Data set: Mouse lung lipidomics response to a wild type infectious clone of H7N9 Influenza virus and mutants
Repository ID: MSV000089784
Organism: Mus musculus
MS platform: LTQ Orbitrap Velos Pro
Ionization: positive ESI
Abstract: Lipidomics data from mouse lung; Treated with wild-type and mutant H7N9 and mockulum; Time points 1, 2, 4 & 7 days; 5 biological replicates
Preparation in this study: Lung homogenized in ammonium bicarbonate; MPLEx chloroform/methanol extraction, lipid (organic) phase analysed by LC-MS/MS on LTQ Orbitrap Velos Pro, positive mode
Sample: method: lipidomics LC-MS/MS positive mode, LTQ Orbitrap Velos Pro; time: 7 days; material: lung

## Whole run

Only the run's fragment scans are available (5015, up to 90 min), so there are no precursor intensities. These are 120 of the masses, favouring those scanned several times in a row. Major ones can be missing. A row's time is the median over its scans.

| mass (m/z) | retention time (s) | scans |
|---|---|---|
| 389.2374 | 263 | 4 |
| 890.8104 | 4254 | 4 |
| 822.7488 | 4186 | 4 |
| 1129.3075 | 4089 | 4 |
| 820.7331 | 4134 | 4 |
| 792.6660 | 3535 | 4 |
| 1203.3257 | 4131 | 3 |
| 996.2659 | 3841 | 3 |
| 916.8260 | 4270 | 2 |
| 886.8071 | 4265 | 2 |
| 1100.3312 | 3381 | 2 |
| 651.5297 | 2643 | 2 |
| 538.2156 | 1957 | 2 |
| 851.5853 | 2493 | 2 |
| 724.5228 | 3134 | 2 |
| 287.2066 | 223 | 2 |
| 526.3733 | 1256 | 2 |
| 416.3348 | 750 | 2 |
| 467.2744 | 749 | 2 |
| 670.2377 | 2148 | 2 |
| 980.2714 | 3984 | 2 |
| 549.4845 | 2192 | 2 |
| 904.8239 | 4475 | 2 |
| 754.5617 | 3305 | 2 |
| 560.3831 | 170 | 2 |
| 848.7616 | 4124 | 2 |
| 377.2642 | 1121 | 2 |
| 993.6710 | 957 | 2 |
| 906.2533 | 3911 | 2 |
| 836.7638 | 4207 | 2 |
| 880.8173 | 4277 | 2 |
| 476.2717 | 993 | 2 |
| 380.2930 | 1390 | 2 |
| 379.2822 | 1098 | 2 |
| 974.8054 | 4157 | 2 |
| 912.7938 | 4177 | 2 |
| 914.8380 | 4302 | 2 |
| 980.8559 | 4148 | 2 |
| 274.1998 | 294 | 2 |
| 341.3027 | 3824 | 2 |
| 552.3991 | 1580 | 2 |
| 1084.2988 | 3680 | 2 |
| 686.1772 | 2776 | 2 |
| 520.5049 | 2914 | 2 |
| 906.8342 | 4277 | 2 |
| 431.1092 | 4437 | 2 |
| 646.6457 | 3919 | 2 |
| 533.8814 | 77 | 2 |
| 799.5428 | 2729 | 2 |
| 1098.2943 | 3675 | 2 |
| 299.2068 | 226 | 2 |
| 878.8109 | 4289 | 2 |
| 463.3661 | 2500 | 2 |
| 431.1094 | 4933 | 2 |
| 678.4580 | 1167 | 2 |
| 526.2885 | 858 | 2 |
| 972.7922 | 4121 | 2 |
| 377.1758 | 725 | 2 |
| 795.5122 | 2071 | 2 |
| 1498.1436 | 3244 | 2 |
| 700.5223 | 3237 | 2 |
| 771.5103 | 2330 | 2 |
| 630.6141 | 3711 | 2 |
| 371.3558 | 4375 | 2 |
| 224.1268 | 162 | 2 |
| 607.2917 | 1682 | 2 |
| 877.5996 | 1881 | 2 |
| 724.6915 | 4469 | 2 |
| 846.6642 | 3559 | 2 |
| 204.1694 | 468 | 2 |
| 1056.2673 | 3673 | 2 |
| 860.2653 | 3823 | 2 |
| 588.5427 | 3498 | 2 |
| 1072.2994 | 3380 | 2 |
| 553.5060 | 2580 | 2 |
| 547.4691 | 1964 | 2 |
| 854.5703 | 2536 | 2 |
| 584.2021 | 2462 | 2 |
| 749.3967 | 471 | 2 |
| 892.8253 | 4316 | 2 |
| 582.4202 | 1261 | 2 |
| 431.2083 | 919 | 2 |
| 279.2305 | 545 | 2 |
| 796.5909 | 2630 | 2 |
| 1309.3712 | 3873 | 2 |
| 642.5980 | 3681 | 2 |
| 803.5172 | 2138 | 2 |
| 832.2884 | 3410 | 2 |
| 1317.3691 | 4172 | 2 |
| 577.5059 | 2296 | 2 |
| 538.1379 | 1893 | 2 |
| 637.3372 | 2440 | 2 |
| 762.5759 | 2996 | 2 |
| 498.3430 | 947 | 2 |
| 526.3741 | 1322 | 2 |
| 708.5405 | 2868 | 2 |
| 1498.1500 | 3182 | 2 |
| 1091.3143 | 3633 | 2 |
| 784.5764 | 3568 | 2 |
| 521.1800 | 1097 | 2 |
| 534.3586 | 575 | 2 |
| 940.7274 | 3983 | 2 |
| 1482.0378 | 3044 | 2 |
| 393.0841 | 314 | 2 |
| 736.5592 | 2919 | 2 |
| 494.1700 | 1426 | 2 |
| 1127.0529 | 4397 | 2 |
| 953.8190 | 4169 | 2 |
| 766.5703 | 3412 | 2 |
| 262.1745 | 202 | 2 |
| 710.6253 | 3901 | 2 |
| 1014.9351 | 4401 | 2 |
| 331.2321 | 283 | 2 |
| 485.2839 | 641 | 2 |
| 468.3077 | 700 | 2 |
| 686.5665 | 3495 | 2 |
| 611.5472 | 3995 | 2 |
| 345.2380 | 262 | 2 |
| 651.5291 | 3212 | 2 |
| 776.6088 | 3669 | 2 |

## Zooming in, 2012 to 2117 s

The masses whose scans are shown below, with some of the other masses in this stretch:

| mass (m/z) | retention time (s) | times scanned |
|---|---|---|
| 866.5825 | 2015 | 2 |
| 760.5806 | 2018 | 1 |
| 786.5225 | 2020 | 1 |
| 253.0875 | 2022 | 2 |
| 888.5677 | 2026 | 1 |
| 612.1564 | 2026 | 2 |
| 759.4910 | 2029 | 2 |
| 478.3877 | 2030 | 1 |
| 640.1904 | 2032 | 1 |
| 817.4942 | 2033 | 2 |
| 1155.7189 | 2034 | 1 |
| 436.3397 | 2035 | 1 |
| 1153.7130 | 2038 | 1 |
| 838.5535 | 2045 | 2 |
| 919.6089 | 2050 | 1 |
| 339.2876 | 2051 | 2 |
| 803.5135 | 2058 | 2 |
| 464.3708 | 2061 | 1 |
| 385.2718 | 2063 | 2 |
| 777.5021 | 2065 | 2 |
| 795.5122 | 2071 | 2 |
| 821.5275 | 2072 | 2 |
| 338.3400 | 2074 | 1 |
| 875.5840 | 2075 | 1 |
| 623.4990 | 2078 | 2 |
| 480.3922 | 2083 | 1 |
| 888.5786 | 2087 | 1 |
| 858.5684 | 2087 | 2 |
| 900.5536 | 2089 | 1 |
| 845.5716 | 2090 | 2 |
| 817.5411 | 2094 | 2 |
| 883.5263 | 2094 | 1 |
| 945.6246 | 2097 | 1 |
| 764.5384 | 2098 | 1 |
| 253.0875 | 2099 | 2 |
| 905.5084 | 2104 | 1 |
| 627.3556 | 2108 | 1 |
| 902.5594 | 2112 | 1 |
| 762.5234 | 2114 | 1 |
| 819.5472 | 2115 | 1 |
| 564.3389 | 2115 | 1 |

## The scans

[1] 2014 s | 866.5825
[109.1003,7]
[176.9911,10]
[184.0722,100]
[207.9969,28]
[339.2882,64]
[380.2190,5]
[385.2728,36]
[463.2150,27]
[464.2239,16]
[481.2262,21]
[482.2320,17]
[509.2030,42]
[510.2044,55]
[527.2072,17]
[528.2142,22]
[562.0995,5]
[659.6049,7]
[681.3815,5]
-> Tentatively the lipid PS 42:5 (C48H84NO10P, [M+H]+).
Annotated peaks:
109.1003 = C8H13+
184.0722 = C5H15NO4P+
339.2882 = C21H39O3+
385.2728 = C25H37O3+

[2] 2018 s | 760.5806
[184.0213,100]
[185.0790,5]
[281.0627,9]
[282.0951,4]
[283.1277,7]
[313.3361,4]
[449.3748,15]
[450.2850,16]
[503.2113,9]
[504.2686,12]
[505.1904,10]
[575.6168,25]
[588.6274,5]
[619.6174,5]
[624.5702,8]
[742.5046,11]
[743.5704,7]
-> Ion formula probably C42H83NO8P+.

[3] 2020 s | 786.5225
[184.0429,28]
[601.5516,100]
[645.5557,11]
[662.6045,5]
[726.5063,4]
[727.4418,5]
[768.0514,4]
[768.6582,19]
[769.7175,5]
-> Ion formula probably C42H77NO10P+.
Annotated peaks:
601.5516 = C40H73O3+
726.5063 = C40H73NO8P+

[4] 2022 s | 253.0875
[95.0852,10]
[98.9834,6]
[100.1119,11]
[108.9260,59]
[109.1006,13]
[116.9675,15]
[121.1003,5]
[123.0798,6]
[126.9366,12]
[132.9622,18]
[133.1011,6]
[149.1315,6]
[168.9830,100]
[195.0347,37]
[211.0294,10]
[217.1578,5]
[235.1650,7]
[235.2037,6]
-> By mass alone: 149.1315 C11H17+, 133.1011 C10H13+, 123.0798 C8H11O+, 109.1006 C8H13+, 95.0852 C7H11+. No confident formula. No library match.

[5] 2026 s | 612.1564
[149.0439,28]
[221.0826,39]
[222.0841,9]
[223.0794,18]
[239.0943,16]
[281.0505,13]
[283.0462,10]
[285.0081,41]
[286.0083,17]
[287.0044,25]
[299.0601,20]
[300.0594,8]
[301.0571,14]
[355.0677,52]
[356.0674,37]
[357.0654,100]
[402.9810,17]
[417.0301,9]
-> By mass alone: 149.0439 C5H9O5+. No confident formula. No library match.

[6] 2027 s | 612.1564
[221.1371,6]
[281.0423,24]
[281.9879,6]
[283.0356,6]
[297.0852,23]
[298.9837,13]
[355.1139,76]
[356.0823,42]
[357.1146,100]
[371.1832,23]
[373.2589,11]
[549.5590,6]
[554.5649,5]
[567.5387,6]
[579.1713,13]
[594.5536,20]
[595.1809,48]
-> Likely siloxane background ion. A better scan would help confirm this.

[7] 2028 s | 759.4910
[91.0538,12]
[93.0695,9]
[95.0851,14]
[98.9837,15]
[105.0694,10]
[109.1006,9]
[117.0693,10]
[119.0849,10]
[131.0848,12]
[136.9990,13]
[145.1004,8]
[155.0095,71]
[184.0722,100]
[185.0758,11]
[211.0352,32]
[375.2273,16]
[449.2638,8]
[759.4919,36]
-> By mass alone: 145.1004 C11H13+, 131.0848 C10H11+, 119.0849 C9H11+, 117.0693 C9H9+, 109.1006 C8H13+, 105.0694 C8H9+, 95.0851 C7H11+, 93.0695 C7H9+, 91.0538 C7H7+. Candidate ion formulas, none certain: C44H72O8P+, score 0.48. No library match.

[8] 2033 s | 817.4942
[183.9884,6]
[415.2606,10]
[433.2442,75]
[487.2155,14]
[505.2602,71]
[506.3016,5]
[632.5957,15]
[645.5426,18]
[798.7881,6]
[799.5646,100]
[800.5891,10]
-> Ion formula probably C44H75NaO10P+. A better scan would help confirm this.

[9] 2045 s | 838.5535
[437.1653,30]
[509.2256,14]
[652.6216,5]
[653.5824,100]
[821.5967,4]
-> Ion formula probably C46H81NO10P+.
Annotated peaks:
509.2256 = C26H38O8P+
653.5824 = C44H77O3+

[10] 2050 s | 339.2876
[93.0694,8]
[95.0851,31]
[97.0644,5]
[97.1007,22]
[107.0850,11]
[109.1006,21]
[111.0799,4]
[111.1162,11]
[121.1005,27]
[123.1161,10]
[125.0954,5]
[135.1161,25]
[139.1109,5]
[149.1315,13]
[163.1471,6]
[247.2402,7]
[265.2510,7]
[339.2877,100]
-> Ion formula C21H39O3+; adduct and structure open.
Annotated peaks:
93.0694 = C7H9+
95.0851 = C7H11+
97.0644 = C6H9O+
97.1007 = C7H13+
107.0850 = C8H11+
109.1006 = C8H13+
111.0799 = C7H11O+
111.1162 = C8H15+
121.1005 = C9H13+
123.1161 = C9H15+
125.0954 = C8H13O+
135.1161 = C10H15+
139.1109 = C9H15O+
149.1315 = C11H17+
163.1471 = C12H19+
247.2402 = C18H31+
265.2510 = C18H33O+
339.2877 = precursor

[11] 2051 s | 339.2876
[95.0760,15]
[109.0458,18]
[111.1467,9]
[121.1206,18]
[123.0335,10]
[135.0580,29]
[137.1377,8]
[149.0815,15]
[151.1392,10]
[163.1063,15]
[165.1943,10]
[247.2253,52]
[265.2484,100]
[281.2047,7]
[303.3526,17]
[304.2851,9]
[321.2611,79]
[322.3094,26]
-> Ion formula C21H39O3+; adduct and structure open. A better scan would help confirm this. Much of the strong signal is not assigned to this ion.

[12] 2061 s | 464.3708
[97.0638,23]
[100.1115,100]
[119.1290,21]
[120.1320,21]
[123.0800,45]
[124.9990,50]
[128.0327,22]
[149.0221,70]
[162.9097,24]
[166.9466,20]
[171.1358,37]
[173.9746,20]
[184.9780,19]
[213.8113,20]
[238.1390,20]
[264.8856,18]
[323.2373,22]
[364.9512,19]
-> Ion formula C28H50NO4+; adduct and structure open.

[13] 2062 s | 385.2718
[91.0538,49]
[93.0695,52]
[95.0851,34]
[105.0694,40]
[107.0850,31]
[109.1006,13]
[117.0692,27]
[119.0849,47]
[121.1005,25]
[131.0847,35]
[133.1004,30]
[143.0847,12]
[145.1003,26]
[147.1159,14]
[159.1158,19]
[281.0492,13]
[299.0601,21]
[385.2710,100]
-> By mass alone: 159.1158 C12H15+, 147.1159 C11H15+, 145.1003 C11H13+, 143.0847 C11H11+, 133.1004 C10H13+, 131.0847 C10H11+, 121.1005 C9H13+, 119.0849 C9H11+, 117.0692 C9H9+, 109.1006 C8H13+, 107.0850 C8H11+, 105.0694 C8H9+, 95.0851 C7H11+, 93.0695 C7H9+, 91.0538 C7H7+. Often a marker: 91.0538 (benzyl or tropylium); isomers are possible. No confident formula. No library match.

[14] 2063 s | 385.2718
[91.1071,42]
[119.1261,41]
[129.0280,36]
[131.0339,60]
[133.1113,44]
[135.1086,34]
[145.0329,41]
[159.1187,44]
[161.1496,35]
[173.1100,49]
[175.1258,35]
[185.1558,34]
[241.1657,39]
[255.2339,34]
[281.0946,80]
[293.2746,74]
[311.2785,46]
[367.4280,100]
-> Ion formula C25H37O3+; adduct and structure open. A better scan would help confirm this. Much of the strong signal is not assigned to this ion.

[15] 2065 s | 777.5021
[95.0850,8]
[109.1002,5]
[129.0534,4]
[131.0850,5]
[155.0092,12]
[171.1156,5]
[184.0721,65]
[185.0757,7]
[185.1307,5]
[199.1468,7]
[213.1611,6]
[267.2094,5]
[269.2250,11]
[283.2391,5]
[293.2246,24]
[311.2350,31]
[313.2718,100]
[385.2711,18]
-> By mass alone: 171.1156 C13H15+, 95.0850 C7H11+. No confident formula. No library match.

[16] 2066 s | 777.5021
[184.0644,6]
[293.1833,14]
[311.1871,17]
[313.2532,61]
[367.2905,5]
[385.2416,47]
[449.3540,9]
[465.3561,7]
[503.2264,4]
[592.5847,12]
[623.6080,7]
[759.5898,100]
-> Ion formula probably C44H74O9P+.

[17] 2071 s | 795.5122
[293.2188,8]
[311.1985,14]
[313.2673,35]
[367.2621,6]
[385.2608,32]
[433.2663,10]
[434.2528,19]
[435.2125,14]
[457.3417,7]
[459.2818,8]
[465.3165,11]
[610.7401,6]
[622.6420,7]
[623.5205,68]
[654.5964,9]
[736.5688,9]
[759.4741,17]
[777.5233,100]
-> Ion formula C44H76O10P+; adduct and structure open. A better scan would help confirm this.

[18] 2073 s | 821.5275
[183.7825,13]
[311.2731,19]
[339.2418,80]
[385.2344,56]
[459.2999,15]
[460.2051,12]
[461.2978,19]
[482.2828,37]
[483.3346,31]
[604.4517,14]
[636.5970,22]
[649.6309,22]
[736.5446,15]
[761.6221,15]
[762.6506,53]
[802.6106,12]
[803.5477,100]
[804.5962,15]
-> Ion formula probably C46H78O10P+. A better scan would help confirm this.

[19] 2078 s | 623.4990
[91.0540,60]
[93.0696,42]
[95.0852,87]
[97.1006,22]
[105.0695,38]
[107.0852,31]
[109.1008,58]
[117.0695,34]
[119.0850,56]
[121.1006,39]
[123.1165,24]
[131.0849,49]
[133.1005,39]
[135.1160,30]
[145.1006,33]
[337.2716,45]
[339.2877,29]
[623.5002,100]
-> Ion C41H67O4+, likely [M+H-H2O]+ of C41H68O5; structure open.
Annotated peaks:
91.0540 = C7H7+
93.0696 = C7H9+
95.0852 = C7H11+
97.1006 = C7H13+
105.0695 = C8H9+
107.0852 = C8H11+
109.1008 = C8H13+
117.0695 = C9H9+
119.0850 = C9H11+
121.1006 = C9H13+
123.1165 = C9H15+
131.0849 = C10H11+
133.1005 = C10H13+
135.1160 = C10H15+
145.1006 = C11H13+
337.2716 = C21H37O3+
339.2877 = C21H39O3+
623.5002 = precursor

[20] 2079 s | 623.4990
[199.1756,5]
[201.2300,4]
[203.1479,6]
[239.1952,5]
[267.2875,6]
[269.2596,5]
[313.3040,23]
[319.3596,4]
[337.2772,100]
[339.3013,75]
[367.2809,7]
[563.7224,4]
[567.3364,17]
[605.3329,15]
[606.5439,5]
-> Ion formula probably C41H67O4+. Much of the strong signal is not assigned to this ion.

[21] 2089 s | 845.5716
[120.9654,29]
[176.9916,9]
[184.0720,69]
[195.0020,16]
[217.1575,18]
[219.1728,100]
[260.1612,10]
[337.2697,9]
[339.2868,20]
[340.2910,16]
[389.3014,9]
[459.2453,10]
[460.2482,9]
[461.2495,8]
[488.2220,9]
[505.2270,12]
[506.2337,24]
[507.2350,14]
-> No confident formula. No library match.

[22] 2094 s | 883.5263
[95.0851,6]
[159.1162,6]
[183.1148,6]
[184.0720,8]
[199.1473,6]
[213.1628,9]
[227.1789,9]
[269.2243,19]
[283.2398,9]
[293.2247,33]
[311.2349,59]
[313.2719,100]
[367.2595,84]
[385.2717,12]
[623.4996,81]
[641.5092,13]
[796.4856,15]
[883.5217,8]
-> Lipid PI 38:6 (C47H79O13P, [M+H]+); chains and positions are not fixed.
Annotated peaks:
95.0851 = C7H11+
159.1162 = C12H15+
199.1473 = C15H19+
213.1628 = C16H21+
227.1789 = C17H23+
269.2243 = C20H29+
283.2398 = C21H31+
293.2247 = C22H29+
311.2349 = C22H31O+
313.2719 = C19H37O3+
367.2595 = C18H40O5P+
385.2717 = C25H37O3+
796.4856 = C43H73O11P+•
883.5217 = precursor

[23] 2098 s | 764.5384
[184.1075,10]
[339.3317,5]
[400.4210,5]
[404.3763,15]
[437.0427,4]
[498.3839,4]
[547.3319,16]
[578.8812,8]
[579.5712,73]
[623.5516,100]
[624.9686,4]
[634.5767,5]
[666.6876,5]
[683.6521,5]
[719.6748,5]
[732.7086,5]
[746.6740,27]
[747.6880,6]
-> Ion formula probably C40H79NO10P+.

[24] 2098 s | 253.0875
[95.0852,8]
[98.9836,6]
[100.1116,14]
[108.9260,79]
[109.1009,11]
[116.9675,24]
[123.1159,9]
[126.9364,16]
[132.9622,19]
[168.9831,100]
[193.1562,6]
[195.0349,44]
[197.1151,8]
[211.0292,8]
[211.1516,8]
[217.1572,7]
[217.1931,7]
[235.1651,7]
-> By mass alone: 123.1159 C9H15+, 109.1009 C8H13+, 95.0852 C7H11+. No confident formula. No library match.

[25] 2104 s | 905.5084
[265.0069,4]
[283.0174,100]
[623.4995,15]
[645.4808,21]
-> Lipid PI 38:6 (C47H79O13P, [M+Na]+); chains and positions are not fixed.
Annotated peaks:
265.0069 = C6H11NaO8P+
283.0174 = C6H13NaO9P+

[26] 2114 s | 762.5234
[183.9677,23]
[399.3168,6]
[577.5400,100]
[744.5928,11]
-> Ion formula probably C40H77NO10P+. A better scan would help confirm this.

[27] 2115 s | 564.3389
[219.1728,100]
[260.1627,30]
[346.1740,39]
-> Candidate ion formulas, none certain: C33H46N3O5+, score 0.38. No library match.

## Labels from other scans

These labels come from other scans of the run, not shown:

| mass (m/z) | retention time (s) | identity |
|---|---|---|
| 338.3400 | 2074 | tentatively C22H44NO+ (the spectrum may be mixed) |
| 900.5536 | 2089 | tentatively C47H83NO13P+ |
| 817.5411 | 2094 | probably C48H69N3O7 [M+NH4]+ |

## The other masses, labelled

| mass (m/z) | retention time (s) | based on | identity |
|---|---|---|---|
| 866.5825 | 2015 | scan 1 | tentatively PS 42:5, C48H84NO10P [M+H]+ |
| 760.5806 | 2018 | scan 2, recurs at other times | tentatively C42H83NO8P+ (perhaps background, or a peak's tail) |
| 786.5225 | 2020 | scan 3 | tentatively C42H77NO10P+ |
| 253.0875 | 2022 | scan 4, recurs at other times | unknown (perhaps background, or a peak's tail) |
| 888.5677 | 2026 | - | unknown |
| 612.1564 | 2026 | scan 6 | probably a siloxane background ion |
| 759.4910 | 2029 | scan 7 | unknown |
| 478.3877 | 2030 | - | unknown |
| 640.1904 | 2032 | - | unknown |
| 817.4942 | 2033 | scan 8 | tentatively C44H75NaO10P+ |
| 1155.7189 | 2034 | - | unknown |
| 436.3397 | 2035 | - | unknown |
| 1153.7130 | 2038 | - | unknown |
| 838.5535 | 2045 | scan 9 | tentatively C46H81NO10P+ |
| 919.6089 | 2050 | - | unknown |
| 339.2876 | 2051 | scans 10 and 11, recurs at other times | C21H39O3+ (perhaps background, or a peak's tail) |
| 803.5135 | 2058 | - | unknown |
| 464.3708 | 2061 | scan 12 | probably C28H50NO4+ |
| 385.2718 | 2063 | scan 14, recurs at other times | probably C25H37O3+ (the spectrum may be mixed) (perhaps background, or a peak's tail) |
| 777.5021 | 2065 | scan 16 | tentatively C44H74O9P+ |
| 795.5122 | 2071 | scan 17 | probably C44H76O10P+ |
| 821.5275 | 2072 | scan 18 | tentatively C46H78O10P+ |
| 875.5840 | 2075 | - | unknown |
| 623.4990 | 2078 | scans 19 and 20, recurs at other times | probably C41H68O5 [M+H-H2O]+ (perhaps background, or a peak's tail) |
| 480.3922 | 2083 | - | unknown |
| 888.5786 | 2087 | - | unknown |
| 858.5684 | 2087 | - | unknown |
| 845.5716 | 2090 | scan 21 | unknown |
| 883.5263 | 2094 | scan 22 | PI 38:6, C47H79O13P [M+H]+ |
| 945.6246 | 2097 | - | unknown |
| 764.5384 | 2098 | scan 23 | tentatively C40H79NO10P+ |
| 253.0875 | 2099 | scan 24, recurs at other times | unknown (perhaps background, or a peak's tail) |
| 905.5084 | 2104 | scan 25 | PI 38:6, C47H79O13P [M+Na]+ |
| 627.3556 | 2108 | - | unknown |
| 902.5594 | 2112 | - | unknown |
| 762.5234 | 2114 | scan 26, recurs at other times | tentatively C40H77NO10P+ (perhaps background, or a peak's tail) |
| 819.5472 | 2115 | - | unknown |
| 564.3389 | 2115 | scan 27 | unknown |